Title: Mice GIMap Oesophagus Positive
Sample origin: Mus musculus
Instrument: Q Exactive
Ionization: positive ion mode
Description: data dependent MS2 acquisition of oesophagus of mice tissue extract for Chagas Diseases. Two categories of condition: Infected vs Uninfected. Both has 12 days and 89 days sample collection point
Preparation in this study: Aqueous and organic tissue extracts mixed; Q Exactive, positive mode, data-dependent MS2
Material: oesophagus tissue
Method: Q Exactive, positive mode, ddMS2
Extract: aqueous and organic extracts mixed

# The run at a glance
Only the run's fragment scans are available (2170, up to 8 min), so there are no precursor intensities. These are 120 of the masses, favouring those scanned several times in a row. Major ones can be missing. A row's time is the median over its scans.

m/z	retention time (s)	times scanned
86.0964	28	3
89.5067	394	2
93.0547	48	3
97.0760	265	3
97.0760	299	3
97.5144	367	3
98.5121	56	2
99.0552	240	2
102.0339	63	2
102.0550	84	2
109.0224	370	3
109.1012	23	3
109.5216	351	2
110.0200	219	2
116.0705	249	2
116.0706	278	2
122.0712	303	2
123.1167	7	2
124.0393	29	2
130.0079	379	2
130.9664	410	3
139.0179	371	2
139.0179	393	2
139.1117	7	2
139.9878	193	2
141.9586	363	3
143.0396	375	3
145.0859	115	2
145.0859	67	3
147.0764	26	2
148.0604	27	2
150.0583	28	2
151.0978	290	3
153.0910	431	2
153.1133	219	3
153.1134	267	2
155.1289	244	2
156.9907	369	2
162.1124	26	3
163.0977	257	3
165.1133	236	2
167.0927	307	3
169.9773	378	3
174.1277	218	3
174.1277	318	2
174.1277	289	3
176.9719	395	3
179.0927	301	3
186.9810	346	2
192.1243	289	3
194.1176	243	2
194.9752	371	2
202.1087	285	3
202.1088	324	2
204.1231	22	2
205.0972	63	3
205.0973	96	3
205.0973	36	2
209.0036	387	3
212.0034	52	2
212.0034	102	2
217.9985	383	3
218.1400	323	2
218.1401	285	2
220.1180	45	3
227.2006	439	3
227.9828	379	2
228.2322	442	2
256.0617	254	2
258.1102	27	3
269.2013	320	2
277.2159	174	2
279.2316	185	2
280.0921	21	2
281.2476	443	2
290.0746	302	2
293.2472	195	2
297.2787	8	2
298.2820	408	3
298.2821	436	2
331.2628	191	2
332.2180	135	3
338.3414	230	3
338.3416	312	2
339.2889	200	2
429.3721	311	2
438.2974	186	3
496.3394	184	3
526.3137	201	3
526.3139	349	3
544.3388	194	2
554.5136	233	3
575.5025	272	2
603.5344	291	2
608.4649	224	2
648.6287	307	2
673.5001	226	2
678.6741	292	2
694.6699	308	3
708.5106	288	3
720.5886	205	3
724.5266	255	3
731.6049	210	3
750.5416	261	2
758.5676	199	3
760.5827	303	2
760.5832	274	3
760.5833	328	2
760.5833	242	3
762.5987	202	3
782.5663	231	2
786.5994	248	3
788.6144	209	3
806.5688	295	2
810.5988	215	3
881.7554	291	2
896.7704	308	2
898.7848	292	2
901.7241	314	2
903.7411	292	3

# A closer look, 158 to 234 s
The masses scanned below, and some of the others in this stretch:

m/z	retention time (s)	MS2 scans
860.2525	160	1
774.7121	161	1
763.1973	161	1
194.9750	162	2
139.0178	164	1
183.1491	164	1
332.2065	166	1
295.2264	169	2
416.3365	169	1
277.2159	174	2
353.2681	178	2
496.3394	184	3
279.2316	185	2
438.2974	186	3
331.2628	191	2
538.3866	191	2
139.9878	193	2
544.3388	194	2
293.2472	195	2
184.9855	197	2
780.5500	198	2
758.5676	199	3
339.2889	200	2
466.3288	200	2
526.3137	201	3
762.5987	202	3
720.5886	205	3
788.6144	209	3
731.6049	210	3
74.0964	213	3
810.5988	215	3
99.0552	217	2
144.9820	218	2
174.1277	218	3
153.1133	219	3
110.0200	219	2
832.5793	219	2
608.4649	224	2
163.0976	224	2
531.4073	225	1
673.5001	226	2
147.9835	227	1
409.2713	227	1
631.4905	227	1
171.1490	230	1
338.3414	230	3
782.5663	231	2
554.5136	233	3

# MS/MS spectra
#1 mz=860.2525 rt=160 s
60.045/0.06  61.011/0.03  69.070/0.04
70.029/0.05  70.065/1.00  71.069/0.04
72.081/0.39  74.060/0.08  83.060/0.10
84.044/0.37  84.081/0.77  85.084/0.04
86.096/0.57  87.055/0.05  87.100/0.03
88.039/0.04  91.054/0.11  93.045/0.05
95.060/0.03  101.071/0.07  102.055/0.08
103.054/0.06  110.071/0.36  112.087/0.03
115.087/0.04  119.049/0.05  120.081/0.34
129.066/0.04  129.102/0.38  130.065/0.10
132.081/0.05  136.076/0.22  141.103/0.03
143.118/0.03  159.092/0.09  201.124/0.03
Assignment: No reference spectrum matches. No formula scored well. Fragments with one fitting formula: 159.092 C10H11N2+, 136.076 C8H10NO+, 130.065 C9H8N+, 129.102 C6H13N2O+, 120.081 C8H10N+, 110.071 C5H8N3+, 103.054 C8H7+, 102.055 C4H8NO2+, 101.071 C4H9N2O+, 91.054 C7H7+, 87.055 C3H7N2O+, 86.096 C5H12N+, 84.081 C5H10N+, 84.044 C4H6NO+, 83.060 C4H7N2+, 74.060 C3H8NO+, 72.081 C4H10N+, 70.065 C4H8N+, 60.045 C2H6NO+.

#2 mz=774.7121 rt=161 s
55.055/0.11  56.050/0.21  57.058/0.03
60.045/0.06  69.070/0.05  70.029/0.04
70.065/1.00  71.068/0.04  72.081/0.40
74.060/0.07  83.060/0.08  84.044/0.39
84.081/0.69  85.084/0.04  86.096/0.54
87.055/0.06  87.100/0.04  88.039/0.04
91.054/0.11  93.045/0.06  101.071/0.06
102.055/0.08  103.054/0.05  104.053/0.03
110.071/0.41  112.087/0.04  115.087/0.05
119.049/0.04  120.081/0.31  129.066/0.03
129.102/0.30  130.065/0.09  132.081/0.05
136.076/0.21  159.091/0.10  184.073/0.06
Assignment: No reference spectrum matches. No formula scored well. Fragments with one fitting formula: 159.091 C10H11N2+, 136.076 C8H10NO+, 132.081 C9H10N+, 130.065 C9H8N+, 129.102 C6H13N2O+, 120.081 C8H10N+, 110.071 C5H8N3+, 102.055 C4H8NO2+, 101.071 C4H9N2O+, 93.045 C5H5N2+, 91.054 C7H7+, 87.055 C3H7N2O+, 86.096 C5H12N+, 84.081 C5H10N+, 84.044 C4H6NO+, 83.060 C4H7N2+, 74.060 C3H8NO+, 72.081 C4H10N+, 70.065 C4H8N+, 69.070 C5H9+, 60.045 C2H6NO+, 56.050 C3H6N+, 55.055 C4H7+.

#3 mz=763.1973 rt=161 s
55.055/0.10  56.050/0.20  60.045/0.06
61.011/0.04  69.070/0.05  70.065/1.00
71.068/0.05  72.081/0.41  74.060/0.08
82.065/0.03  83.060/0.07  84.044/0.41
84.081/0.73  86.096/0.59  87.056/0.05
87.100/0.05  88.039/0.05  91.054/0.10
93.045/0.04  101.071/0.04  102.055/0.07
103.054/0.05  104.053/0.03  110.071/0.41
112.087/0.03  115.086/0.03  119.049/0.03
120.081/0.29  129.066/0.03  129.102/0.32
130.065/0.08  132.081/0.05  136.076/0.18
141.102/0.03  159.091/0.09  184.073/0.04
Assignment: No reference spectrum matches. No formula scored well. Fragments with one fitting formula: 159.091 C10H11N2+, 136.076 C8H10NO+, 132.081 C9H10N+, 130.065 C9H8N+, 129.102 C6H13N2O+, 120.081 C8H10N+, 110.071 C5H8N3+, 102.055 C4H8NO2+, 91.054 C7H7+, 88.039 C3H6NO2+, 87.056 C3H7N2O+, 86.096 C5H12N+, 84.081 C5H10N+, 84.044 C4H6NO+, 83.060 C4H7N2+, 74.060 C3H8NO+, 72.081 C4H10N+, 70.065 C4H8N+, 69.070 C5H9+, 60.045 C2H6NO+, 56.050 C3H6N+, 55.055 C4H7+.

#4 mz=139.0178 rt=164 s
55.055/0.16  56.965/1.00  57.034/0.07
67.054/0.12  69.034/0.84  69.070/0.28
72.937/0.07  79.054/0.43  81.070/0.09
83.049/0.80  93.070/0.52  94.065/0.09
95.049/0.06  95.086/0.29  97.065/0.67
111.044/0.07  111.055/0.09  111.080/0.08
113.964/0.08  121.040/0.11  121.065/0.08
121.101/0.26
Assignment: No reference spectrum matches. No formula scored well. Fragments with one fitting formula: 57.034 C3H5O+, 55.055 C4H7+.

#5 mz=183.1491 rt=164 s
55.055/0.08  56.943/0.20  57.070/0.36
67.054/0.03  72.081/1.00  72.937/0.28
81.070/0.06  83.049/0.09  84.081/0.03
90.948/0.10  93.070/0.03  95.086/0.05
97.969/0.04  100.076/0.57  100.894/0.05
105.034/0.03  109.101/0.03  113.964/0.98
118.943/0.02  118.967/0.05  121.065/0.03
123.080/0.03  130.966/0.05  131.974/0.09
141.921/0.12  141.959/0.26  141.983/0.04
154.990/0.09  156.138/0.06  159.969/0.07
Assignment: Ion formula probably C10H19N2O+. The call may need more than this one scan. Much of the strong signal is not assigned to this ion.

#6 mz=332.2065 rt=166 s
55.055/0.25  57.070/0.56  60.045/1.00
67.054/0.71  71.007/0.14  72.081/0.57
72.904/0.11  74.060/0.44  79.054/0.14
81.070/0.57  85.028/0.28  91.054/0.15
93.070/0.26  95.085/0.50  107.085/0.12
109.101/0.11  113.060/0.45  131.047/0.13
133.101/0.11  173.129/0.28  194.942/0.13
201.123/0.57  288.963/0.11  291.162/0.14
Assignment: Ion formula probably C16H30NO6+. This scan alone may not settle the call. Estimated probability 0.73.
Candidates, with the chance of each:
  0.09 O=C(O)CCCCCCCCCCCC(=O)NC(CO)C(=O)O as [M+H]+
  0.05 Perilloside A, C=C(C)C1CC=C(COC2OC(CO)C(O)C(O)C2O)CC1 as [M+NH4]+
  0.03 CC(C)=C1CC=C(COC2OC(CO)C(O)C(O)C2O)CC1 as [M+NH4]+
  0.83 other
Peak formulas, by exact mass:
  m/z 55.055 C4H7+
  m/z 57.070 C4H9+
  m/z 60.045 C2H6NO+
  m/z 67.054 C5H7+
  m/z 72.081 C4H10N+
  m/z 74.060 C3H8NO+
  m/z 79.054 C6H7+
  m/z 81.070 C6H9+
  m/z 85.028 C4H5O2+
  m/z 91.054 C7H7+
  m/z 93.070 C7H9+
  m/z 95.085 C7H11+
  m/z 107.085 C8H11+
  m/z 109.101 C8H13+
  m/z 113.060 C6H9O2+
  m/z 133.101 C10H13+

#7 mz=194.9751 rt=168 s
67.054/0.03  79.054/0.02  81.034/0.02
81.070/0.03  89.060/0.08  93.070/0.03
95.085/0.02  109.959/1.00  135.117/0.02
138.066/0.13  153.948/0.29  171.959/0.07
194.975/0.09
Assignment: Likely inorganic or metal-containing ion. This scan alone may not settle the call. Estimated probability 0.78.

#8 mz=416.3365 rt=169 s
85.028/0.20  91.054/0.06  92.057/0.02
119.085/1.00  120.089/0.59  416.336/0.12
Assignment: Ion formula C23H46NO5+; adduct and structure open. Estimated probability 0.96. Likely class: Fatty Acyls. This scan alone may not settle the call.
Peak formulas, by exact mass:
  m/z 85.028 C4H5O2+
  m/z 91.054 C7H7+
  m/z 119.085 C9H11+
  m/z 416.336 C23H46NO5+ (precursor)

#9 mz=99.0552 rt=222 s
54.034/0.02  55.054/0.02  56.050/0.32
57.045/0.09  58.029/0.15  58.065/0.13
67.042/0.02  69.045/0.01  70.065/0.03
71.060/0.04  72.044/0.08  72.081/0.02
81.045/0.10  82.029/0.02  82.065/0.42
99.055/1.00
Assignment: Ion formula C4H7N2O+; adduct and structure open. Estimated probability 1.00.
Peak formulas, by exact mass:
  m/z 54.034 C3H4N+ (loss of CH3NO)
  m/z 56.050 C3H6N+ (loss of HNCO)
  m/z 57.045 C2H5N2+ (loss of C2H2O)
  m/z 58.029 C2H4NO+ (loss of C2H3N)
  m/z 71.060 C3H7N2+ (loss of CO)
  m/z 72.044 C3H6NO+ (loss of HCN)
  m/z 81.045 C4H5N2+ (loss of H2O)
  m/z 99.055 C4H7N2O+ (precursor)

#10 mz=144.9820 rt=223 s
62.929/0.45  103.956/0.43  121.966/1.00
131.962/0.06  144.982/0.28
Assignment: Likely inorganic or metal-containing ion. Estimated probability 0.80.

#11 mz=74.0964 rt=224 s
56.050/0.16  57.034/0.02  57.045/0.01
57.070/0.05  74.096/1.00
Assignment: Ion formula probably C4H12N+. Possibly formed in the source.

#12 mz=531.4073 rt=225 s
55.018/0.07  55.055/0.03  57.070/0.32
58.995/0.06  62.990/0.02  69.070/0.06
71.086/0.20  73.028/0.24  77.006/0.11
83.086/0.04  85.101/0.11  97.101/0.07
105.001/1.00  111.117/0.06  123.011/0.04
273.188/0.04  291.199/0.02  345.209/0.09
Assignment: Likely CCCCCCCCCCCCOC(=O)CCSCCC(=O)OCCCCCCC(O)CCCCC or a close isomer (C30H58O5S, [M+H]+). Estimated probability 0.87.
Peak formulas, by exact mass:
  m/z 55.018 C3H3O+
  m/z 57.070 C4H9+
  m/z 58.995 C2H3S+
  m/z 69.070 C5H9+
  m/z 71.086 C5H11+
  m/z 73.028 C3H5O2+
  m/z 77.006 C2H5OS+
  m/z 85.101 C6H13+
  m/z 97.101 C7H13+
  m/z 105.001 C3H5O2S+
  m/z 111.117 C8H15+
  m/z 345.209 C18H33O4S+

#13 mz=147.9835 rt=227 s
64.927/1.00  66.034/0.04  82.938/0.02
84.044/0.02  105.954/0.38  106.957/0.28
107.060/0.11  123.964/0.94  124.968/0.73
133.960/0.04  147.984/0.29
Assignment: Likely inorganic or metal-containing ion. Estimated probability 0.80.

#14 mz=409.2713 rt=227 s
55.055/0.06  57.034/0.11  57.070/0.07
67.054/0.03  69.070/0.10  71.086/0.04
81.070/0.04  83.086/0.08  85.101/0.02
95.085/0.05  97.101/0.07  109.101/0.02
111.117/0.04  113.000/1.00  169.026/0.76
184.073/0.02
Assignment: Ion C20H42O6P+, likely [M+H]+ of C20H41O6P; structure open. Estimated probability 0.90.
Candidates for C20H41O6P [M+H]+, with the chance of each:
  0.19 CCCCCCCCCCCCCCCC1OCC(COP(=O)(O)OC)O1 (in silico)
  0.81 other
Peak formulas, by exact mass:
  m/z 55.055 C4H7+
  m/z 57.034 C3H5O+
  m/z 57.070 C4H9+
  m/z 69.070 C5H9+
  m/z 83.086 C6H11+
  m/z 95.085 C7H11+
  m/z 97.101 C7H13+
  m/z 111.117 C8H15+
  m/z 113.000 CH6O4P+
  m/z 169.026 C4H10O5P+

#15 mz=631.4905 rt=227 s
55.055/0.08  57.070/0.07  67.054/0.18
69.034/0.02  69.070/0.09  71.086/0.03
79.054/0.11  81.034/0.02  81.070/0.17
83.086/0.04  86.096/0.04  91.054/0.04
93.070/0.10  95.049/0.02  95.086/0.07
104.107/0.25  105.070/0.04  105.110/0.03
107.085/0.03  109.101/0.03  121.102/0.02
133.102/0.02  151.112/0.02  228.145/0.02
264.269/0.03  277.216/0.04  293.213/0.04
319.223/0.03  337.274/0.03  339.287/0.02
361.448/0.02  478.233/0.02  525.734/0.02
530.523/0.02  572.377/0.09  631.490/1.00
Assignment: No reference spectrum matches. Tentative formulas, best first: C34H67N2O8+, score 0.12. Fragments with one fitting formula: 151.112 C10H15O+, 133.102 C10H13+, 121.102 C9H13+, 109.101 C8H13+, 107.085 C8H11+, 105.070 C8H9+, 104.107 C5H14NO+, 95.086 C7H11+, 95.049 C6H7O+, 93.070 C7H9+, 91.054 C7H7+, 86.096 C5H12N+, 83.086 C6H11+, 81.070 C6H9+, 81.034 C5H5O+, 79.054 C6H7+, 71.086 C5H11+, 69.070 C5H9+, 69.034 C4H5O+, 67.054 C5H7+, 57.070 C4H9+, 55.055 C4H7+.

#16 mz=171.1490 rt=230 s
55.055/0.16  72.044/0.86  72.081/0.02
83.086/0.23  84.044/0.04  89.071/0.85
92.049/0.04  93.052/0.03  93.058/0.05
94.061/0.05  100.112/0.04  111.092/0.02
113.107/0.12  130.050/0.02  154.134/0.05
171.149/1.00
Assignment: Ion C9H19N2O+, likely [M+H]+ of C9H18N2O; structure open. Estimated probability 0.89.
Candidates for C9H18N2O [M+H]+, with the chance of each:
  0.28 3-Cyclohexyl-1,1-dimethylurea, CN(C)C(=O)NC1CCCCC1
  0.72 other
Peak formulas, by exact mass:
  m/z 55.055 C4H7+
  m/z 72.044 C3H6NO+ (loss of C6H13N)
  m/z 83.086 C6H11+ (loss of C3H8N2O)
  m/z 84.044 C4H6NO+ (loss of C5H13N)
  m/z 89.071 C3H9N2O+ (loss of C6H10)
  m/z 92.049 C6H6N+
  m/z 100.112 C6H14N+ (loss of C3H5NO)
  m/z 113.107 C6H13N2+ (loss of C3H6O)
  m/z 171.149 C9H19N2O+ (precursor)

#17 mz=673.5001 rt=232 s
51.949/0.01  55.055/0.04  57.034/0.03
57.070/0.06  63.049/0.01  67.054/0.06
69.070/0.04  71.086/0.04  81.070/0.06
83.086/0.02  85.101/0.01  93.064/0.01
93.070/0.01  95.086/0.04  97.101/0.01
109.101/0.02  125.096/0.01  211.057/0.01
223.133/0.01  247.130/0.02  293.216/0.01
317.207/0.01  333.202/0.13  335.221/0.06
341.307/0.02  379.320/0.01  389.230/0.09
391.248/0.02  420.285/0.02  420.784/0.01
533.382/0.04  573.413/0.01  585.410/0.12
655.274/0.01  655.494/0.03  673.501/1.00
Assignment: Ion formula probably C39H70NaO7+.
Peak formulas, by exact mass:
  m/z 55.055 C4H7+
  m/z 57.034 C3H5O+
  m/z 57.070 C4H9+
  m/z 67.054 C5H7+
  m/z 69.070 C5H9+
  m/z 71.086 C5H11+
  m/z 81.070 C6H9+
  m/z 83.086 C6H11+
  m/z 85.101 C6H13+
  m/z 93.070 C7H9+
  m/z 95.086 C7H11+
  m/z 97.101 C7H13+
  m/z 109.101 C8H13+
  m/z 125.096 C8H13O+
  m/z 211.057 C8H12NaO5+
  m/z 223.133 C13H19O3+
  m/z 247.130 C13H20NaO3+
  m/z 317.207 C18H30NaO3+
  m/z 333.202 C18H30NaO4+
  m/z 335.221 C20H31O4+
  m/z 379.320 C24H43O3+
  m/z 389.230 C21H34NaO5+
  m/z 391.248 C23H35O5+
  m/z 573.413 C33H58NaO6+
  m/z 673.501 C39H70NaO7+ (precursor)

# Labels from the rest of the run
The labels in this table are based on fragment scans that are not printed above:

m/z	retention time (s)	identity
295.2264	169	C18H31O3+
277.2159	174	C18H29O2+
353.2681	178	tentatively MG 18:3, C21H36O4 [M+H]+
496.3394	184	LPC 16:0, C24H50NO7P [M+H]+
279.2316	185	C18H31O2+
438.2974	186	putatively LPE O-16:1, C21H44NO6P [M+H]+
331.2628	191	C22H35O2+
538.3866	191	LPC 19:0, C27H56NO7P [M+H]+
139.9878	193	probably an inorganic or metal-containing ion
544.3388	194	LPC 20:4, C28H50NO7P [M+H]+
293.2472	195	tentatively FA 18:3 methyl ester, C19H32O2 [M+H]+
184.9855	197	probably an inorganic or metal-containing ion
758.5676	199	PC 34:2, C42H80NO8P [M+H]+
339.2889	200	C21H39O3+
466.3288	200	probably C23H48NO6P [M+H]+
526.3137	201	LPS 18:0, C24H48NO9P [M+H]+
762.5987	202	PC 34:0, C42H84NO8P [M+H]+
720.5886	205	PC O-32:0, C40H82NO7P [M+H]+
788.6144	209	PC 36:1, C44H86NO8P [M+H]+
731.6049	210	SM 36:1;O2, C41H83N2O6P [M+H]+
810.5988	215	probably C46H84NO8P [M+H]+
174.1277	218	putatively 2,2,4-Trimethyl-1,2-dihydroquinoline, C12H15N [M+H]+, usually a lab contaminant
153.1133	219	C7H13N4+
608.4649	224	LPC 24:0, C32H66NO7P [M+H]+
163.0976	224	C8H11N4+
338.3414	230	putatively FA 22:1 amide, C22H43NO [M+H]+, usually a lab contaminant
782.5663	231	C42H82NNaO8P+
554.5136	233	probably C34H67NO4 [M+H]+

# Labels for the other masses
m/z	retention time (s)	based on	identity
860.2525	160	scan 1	unassigned
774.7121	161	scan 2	unassigned
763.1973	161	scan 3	unassigned
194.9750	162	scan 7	probably an inorganic or metal-containing ion
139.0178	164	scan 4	unassigned
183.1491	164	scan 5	tentatively C10H19N2O+ (the spectrum may be mixed)
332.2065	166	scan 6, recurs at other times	tentatively C16H30NO6+ (perhaps background, or a peak's tail)
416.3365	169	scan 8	probably C23H46NO5+
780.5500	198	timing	probably [M+Na]+ of the molecule that gives 758.5676 (PC 34:2)
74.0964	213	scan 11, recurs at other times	tentatively C4H12N+ (perhaps background, or a peak's tail)
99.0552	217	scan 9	C4H7N2O+
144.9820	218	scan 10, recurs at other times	probably an inorganic or metal-containing ion (perhaps background, or a peak's tail)
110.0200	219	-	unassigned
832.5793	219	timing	probably [M+Na]+ of the molecule that gives 810.5988 (C46H84NO8P)
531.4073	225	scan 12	likely CCCCCCCCCCCCOC(=O)CCSCCC(=O)OCCCCCCC(O)CCCCC or an isomer, C30H58O5S [M+H]+, usually a lab contaminant
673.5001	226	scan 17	tentatively C39H70NaO7+
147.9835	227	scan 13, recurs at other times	probably an inorganic or metal-containing ion (perhaps background, or a peak's tail)
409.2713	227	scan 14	probably C20H41O6P [M+H]+
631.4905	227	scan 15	unassigned
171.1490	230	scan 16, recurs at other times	probably C9H18N2O [M+H]+ (perhaps background, or a peak's tail)

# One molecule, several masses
- At 199 s, 2 masses probably come from one molecule, PC 34:2 (C42H80NO8P): 758.5676 [M+H]+ and 780.5500 [M+Na]+.
- At 215 s, 2 masses probably come from one molecule, C46H84NO8P: 810.5988 [M+H]+ and 832.5793 [M+Na]+.